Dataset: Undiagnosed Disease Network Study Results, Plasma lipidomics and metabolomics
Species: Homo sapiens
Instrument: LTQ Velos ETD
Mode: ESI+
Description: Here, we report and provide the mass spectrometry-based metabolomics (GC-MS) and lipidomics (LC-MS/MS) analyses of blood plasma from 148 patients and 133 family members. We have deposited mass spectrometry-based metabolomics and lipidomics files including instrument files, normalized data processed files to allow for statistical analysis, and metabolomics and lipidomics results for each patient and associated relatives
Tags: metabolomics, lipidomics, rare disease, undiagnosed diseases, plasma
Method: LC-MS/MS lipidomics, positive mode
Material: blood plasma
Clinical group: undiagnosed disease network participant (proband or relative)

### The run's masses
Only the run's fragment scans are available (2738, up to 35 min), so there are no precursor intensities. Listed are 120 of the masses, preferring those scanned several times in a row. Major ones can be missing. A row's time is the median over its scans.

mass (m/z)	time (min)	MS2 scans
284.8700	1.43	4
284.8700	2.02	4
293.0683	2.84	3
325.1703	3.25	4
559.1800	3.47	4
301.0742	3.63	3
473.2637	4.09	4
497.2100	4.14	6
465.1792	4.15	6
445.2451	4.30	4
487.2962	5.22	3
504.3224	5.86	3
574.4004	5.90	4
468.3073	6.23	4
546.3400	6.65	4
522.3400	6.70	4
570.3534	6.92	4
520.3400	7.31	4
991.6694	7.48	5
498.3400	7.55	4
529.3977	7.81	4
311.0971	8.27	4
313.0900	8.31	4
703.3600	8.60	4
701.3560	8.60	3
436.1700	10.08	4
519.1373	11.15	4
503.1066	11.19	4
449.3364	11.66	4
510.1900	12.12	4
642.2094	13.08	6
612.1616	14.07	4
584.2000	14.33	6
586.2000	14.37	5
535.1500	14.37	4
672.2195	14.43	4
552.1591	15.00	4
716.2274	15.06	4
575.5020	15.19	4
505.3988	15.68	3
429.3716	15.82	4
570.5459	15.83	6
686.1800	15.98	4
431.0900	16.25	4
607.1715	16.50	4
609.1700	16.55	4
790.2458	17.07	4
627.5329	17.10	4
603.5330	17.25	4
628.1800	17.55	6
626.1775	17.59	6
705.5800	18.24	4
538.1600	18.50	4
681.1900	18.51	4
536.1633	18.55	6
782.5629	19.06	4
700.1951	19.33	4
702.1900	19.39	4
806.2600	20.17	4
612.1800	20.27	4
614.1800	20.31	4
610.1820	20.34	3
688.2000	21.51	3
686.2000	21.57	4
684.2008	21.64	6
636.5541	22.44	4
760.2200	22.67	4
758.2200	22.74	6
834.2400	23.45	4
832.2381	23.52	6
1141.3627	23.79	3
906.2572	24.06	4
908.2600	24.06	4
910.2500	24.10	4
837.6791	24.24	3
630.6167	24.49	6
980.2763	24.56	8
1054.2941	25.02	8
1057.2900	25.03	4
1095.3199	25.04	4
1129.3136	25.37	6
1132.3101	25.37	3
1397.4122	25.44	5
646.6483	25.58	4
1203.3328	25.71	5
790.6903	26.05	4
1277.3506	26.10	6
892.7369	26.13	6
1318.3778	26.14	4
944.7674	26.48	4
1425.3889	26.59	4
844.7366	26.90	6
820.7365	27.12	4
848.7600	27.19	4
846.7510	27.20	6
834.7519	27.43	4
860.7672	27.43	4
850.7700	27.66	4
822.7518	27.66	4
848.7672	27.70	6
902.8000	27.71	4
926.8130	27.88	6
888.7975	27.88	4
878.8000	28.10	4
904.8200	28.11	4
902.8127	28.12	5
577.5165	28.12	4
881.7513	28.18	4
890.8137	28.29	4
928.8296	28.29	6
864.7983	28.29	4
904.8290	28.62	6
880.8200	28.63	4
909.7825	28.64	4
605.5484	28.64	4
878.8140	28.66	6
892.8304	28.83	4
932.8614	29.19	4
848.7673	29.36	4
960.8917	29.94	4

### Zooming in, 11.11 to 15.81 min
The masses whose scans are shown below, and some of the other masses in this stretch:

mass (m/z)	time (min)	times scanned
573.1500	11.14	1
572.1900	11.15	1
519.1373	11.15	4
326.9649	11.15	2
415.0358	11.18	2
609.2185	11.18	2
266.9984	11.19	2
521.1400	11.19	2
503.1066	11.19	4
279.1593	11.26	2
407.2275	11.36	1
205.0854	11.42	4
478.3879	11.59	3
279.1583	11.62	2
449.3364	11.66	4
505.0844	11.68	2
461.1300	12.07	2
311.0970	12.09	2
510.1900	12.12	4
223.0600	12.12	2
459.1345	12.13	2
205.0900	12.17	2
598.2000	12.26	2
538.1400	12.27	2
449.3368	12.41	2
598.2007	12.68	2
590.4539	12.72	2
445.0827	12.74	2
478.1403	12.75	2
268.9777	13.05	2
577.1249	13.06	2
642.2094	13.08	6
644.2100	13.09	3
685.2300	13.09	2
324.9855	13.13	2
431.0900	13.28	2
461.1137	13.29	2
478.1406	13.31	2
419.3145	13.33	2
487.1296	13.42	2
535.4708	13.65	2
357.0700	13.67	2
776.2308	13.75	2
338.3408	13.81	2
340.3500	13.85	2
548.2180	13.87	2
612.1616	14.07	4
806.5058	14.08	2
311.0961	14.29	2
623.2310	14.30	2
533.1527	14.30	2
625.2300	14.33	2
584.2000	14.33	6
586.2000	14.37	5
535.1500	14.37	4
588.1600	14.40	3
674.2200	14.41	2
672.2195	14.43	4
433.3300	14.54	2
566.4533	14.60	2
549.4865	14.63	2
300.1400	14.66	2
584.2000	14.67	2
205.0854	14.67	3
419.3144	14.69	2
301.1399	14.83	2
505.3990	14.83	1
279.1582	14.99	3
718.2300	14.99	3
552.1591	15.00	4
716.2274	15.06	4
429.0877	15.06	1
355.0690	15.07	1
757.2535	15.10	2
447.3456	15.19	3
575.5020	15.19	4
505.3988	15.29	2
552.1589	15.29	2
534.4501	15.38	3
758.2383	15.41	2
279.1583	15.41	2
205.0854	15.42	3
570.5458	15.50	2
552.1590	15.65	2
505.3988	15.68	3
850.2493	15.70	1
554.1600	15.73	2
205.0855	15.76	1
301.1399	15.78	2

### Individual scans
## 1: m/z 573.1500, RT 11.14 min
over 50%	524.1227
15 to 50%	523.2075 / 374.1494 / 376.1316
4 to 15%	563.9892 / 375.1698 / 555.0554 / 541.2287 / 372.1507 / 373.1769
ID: Formula candidates: C33H26NaO8+ 0.08. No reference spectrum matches.

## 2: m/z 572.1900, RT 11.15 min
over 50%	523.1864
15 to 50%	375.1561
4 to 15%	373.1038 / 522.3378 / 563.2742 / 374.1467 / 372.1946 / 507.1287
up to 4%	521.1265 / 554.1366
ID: Formula candidates: C27H35NNaO9S+ 0.10. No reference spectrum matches.

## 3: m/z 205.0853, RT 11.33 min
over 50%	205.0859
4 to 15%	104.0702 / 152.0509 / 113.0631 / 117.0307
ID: Best ion formula, uncertain: C12H13O3+.

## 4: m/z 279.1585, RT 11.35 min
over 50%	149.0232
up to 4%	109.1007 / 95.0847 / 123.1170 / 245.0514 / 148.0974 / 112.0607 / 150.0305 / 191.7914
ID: [M+H]+ of C16H22O4; a weak lead is Dibutyl phthalate, CCCCOC(=O)c1ccccc1C(=O)OCCCC or something close to it. Estimated probability 0.52. Class: Benzene and substituted derivatives.
Peaks: 149.0232 C8H5O3+

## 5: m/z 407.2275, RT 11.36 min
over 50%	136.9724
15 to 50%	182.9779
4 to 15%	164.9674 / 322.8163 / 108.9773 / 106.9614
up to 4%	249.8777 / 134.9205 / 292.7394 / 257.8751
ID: Likely formula C20H38O4S2 ([M+H]+, ion C20H39O4S2+). Estimated probability 0.97.
Ranked candidates for C20H38O4S2 [M+H]+: CCCCC(CC)COC(=O)CSSCC(=O)OCC(CC)CCCC, p=0.08 | CC(C)CCCCCOC(=O)CSSCC(=O)OCCCCCC(C)C, p=0.05 | CCCCCCCCCCCCCCCCOC(=O)CSSCC(=O)O (in silico), p=0.04 | CC(C)CCC(C)COC(=O)CSSCC(=O)OCC(C)CCC(C)C, p=0.03 | CCCCC(CCC)OC(=O)CSSCC(=O)OC(CCC)CCCC, p=0.03 | other, p=0.77
Peaks: 106.9614 C2H3OS2+ | 108.9773 C2H5OS2+ | 136.9724 C3H5O2S2+ | 164.9674 C4H5O3S2+ | 182.9779 C4H7O4S2+

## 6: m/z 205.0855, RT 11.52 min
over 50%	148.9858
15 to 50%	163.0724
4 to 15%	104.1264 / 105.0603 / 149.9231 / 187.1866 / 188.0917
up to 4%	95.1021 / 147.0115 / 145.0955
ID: Best ion formula, uncertain: C12H13O3+. A better scan would help confirm this. Some main peaks are unassigned, so the spectrum may be mixed.

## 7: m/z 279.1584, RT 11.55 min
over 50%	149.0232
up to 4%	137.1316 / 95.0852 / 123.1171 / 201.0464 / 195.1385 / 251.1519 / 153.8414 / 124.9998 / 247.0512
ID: Likely formula C16H22O4 ([M+H]+, ion C16H23O4+). Estimated probability 0.96. Class: Benzene and substituted derivatives.
Peaks: 149.0232 C8H5O3+

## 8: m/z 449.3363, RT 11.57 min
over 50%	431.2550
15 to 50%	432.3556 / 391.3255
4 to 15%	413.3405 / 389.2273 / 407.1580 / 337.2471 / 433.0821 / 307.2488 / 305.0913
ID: Best ion formula, uncertain: C26H45N2O4+. A better scan would help confirm this. Some main peaks are unassigned, so the spectrum may be mixed.

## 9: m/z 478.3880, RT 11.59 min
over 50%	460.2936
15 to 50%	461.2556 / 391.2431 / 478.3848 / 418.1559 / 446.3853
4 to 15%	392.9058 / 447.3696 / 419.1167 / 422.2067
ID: Best ion formula, uncertain: C29H52NO4+. A better scan would help confirm this. Some main peaks are unassigned, so the spectrum may be mixed.

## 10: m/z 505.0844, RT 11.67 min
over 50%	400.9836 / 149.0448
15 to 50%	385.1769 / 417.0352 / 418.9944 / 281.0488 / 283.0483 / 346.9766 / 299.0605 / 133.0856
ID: Small ions: 133.0856 C6H13O3+. No formula scored well. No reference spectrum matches.

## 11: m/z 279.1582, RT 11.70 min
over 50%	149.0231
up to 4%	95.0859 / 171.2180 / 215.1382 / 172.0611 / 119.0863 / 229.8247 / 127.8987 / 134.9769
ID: Likely formula C16H22O4 ([M+H]+, ion C16H23O4+). Estimated probability 0.95. Class: Benzene and substituted derivatives.
Peaks: 149.0231 C8H5O3+

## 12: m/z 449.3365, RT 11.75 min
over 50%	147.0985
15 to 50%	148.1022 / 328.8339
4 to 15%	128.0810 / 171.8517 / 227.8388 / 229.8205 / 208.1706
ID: Best ion formula, uncertain: C26H45N2O4+. A better scan would help confirm this. Some main peaks are unassigned, so the spectrum may be mixed.

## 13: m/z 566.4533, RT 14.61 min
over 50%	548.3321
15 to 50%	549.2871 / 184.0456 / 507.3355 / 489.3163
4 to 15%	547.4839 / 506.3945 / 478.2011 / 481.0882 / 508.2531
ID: Ion formula C30H65NO6P+; adduct and structure open. A better scan would help confirm this. Some main peaks are unassigned, so the spectrum may be mixed.

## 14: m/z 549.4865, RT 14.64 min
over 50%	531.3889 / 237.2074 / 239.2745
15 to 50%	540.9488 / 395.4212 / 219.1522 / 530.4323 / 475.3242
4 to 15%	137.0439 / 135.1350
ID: Ion formula C35H65O4+; adduct and structure open. A better scan would help confirm this. Some main peaks are unassigned, so the spectrum may be mixed.

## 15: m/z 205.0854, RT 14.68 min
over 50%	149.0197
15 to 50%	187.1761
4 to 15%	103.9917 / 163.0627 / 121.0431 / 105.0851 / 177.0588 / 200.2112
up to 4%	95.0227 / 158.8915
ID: Best ion formula, uncertain: C12H13O3+. A better scan would help confirm this. Some main peaks are unassigned, so the spectrum may be mixed.

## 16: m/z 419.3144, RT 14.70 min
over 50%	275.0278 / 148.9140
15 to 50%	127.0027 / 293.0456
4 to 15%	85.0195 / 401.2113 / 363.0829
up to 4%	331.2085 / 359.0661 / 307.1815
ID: Best ion formula, uncertain: C26H43O4+. Some main peaks are unassigned, so the spectrum may be mixed.

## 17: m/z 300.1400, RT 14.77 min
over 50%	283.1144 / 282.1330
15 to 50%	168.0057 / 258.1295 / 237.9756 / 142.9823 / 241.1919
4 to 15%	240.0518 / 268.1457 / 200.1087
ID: Losses from the precursor: NH3 to 283.1144, C2H2O to 258.1295. No formula scored well. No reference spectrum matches.

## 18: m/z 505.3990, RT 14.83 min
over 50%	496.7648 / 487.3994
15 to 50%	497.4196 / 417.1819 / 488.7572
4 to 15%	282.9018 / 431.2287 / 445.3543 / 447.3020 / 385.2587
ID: Best ion formula, uncertain: C30H53N2O4+. A better scan would help confirm this. Some main peaks are unassigned, so the spectrum may be mixed.

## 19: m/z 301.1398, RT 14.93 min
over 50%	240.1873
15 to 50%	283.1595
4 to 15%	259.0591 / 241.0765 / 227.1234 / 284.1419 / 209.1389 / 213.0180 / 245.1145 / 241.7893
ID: Ion formula C16H22NaO4+; adduct and structure open. This ion alone may not settle the call.

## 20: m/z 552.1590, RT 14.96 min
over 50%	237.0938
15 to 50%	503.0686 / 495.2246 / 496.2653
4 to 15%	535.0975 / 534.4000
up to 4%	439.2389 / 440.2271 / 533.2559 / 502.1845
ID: Likely siloxane background ion. A better scan would help confirm this. Estimated probability 0.93.

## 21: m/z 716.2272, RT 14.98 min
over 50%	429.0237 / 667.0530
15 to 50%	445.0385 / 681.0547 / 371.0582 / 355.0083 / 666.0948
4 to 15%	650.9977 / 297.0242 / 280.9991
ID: Likely siloxane background ion. A better scan would help confirm this. Estimated probability 0.93.

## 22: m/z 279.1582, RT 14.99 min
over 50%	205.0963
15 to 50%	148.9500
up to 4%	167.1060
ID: Ion formula C16H23O4+; adduct and structure open. A better scan would help confirm this. Some main peaks are unassigned, so the spectrum may be mixed.

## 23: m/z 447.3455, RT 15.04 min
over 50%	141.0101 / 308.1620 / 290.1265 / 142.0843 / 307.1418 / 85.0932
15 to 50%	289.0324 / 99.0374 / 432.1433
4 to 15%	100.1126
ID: Best ion formula, uncertain: C28H47O4+. A better scan would help confirm this. Some main peaks are unassigned, so the spectrum may be mixed.

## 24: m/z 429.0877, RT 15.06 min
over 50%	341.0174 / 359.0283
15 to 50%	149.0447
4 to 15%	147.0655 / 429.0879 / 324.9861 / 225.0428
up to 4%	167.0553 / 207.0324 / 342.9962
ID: Likely siloxane background ion. Estimated probability 0.95.

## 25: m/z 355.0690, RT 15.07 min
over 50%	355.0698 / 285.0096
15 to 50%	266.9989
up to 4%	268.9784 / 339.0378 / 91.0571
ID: Likely siloxane background ion. Estimated probability 0.95.

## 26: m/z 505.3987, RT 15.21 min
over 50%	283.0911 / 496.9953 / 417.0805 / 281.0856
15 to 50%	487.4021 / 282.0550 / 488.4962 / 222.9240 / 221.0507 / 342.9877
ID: Best ion formula, uncertain: C30H53N2O4+. A better scan would help confirm this. Some main peaks are unassigned, so the spectrum may be mixed.

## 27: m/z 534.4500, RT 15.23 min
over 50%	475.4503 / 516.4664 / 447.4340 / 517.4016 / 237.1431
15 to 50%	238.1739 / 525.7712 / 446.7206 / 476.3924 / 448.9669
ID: Best ion formula, uncertain: C33H60NO4+. Some main peaks are unassigned, so the spectrum may be mixed.

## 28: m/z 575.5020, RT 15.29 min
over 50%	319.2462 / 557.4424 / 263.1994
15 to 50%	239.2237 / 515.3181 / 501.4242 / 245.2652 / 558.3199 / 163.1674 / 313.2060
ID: Ion formula C37H67O4+; adduct and structure open. A better scan would help confirm this.

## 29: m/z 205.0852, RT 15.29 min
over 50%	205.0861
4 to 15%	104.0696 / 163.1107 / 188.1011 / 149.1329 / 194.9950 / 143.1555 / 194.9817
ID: Best ion formula, uncertain: C12H13O3+. A better scan would help confirm this.

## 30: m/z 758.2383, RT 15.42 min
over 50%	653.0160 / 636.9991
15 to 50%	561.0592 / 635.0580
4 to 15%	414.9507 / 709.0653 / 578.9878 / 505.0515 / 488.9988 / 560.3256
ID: Likely siloxane background ion. A better scan would help confirm this. Estimated probability 0.93.

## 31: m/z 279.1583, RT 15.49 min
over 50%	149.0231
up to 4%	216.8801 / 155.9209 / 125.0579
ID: Likely formula C16H22O4 ([M+H]+, ion C16H23O4+). Estimated probability 0.78. Class: Benzene and substituted derivatives.
Ranked candidates for C16H22O4 [M+H]+: Dibutyl phthalate, CCCCOC(=O)c1ccccc1C(=O)OCCCC, p=0.27 | Octyl hydrogen phthalate, CCCCCCCCOC(=O)c1ccccc1C(=O)O, p=0.07 | Diisobutyl phthalate, CC(C)COC(=O)c1ccccc1C(=O)OCC(C)C, p=0.07 | other, p=0.59
Peaks: 149.0231 C8H5O3+

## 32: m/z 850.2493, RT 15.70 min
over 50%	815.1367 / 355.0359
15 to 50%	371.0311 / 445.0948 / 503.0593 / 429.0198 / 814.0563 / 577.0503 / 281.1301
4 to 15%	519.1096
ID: Likely siloxane background ion. A better scan would help confirm this. Estimated probability 0.93.

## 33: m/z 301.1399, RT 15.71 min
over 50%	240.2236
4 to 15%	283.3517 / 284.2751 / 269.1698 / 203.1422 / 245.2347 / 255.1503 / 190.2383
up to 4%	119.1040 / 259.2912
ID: Best ion formula, uncertain: C16H22NaO4+. A better scan would help confirm this.

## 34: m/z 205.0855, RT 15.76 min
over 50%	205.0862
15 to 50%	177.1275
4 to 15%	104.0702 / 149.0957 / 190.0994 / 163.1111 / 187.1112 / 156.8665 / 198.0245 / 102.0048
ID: Best ion formula, uncertain: C12H13O3+. A better scan would help confirm this.

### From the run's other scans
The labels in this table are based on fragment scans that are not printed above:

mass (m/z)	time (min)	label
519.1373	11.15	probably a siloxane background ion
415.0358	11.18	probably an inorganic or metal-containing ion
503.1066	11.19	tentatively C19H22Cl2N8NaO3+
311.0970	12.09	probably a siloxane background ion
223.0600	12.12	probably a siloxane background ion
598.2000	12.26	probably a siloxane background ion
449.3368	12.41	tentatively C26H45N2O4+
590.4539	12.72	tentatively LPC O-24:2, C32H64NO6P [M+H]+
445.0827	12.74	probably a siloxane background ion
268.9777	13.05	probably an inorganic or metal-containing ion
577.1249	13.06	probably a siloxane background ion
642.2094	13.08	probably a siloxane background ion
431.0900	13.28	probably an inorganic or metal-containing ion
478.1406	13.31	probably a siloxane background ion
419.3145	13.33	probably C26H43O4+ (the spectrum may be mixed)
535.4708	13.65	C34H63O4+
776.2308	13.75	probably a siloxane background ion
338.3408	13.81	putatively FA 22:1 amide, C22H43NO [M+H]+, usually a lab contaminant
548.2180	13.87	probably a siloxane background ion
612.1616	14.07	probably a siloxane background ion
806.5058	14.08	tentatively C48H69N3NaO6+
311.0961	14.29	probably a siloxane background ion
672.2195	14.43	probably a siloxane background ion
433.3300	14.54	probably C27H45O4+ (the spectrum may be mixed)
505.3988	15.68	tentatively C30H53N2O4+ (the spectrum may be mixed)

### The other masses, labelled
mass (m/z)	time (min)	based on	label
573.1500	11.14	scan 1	not assigned
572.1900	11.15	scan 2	not assigned
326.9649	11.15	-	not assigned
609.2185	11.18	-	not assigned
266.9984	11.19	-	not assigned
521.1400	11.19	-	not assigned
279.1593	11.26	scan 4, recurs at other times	tentatively Dibutyl phthalate or an isomer, C16H22O4 [M+H]+, usually a lab contaminant (perhaps background, or a peak's tail)
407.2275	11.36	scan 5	probably C20H38O4S2 [M+H]+
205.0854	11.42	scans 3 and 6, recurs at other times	tentatively C12H13O3+ (perhaps background, or a peak's tail)
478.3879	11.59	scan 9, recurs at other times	tentatively C29H52NO4+ (the spectrum may be mixed) (perhaps background, or a peak's tail)
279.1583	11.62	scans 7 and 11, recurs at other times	probably C16H22O4 [M+H]+ (perhaps background, or a peak's tail)
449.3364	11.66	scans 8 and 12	tentatively C26H45N2O4+ (the spectrum may be mixed)
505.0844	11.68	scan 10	not assigned
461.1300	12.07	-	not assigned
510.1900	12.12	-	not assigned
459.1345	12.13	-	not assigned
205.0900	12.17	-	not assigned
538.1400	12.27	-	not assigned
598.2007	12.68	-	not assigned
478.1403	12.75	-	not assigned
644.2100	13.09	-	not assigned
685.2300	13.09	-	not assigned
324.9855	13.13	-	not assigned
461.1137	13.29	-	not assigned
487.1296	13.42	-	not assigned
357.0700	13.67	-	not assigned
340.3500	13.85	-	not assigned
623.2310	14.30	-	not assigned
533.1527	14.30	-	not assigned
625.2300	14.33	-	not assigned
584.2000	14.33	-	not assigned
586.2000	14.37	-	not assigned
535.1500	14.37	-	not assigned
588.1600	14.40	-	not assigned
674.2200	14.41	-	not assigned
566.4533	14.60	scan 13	probably C30H65NO6P+ (the spectrum may be mixed)
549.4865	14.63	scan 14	probably C35H65O4+ (the spectrum may be mixed)
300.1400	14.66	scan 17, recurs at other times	not assigned (perhaps background, or a peak's tail)
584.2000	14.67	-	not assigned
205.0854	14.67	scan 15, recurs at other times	tentatively C12H13O3+ (the spectrum may be mixed) (perhaps background, or a peak's tail)
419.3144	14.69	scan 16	tentatively C26H43O4+ (the spectrum may be mixed)
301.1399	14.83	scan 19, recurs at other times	probably C16H22NaO4+ (perhaps background, or a peak's tail)
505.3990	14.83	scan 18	tentatively C30H53N2O4+ (the spectrum may be mixed)
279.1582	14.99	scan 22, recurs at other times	probably C16H23O4+ (the spectrum may be mixed) (perhaps background, or a peak's tail)
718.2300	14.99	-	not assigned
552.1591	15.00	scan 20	probably a siloxane background ion
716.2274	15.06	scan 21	probably a siloxane background ion
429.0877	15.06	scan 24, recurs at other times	probably a siloxane background ion (perhaps background, or a peak's tail)
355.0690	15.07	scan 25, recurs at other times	probably a siloxane background ion (perhaps background, or a peak's tail)
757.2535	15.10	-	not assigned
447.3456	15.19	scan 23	tentatively C28H47O4+ (the spectrum may be mixed)
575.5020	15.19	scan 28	probably C37H67O4+
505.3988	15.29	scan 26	tentatively C30H53N2O4+ (the spectrum may be mixed)
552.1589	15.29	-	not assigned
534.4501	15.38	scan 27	tentatively C33H60NO4+ (the spectrum may be mixed)
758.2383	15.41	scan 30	probably a siloxane background ion
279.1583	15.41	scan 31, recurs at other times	probably C16H22O4 [M+H]+ (perhaps background, or a peak's tail)
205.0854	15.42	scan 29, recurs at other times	tentatively C12H13O3+ (perhaps background, or a peak's tail)
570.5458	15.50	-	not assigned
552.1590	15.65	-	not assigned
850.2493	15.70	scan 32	probably a siloxane background ion
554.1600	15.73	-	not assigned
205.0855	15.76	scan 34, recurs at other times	tentatively C12H13O3+ (perhaps background, or a peak's tail)
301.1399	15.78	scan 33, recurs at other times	tentatively C16H22NaO4+ (perhaps background, or a peak's tail)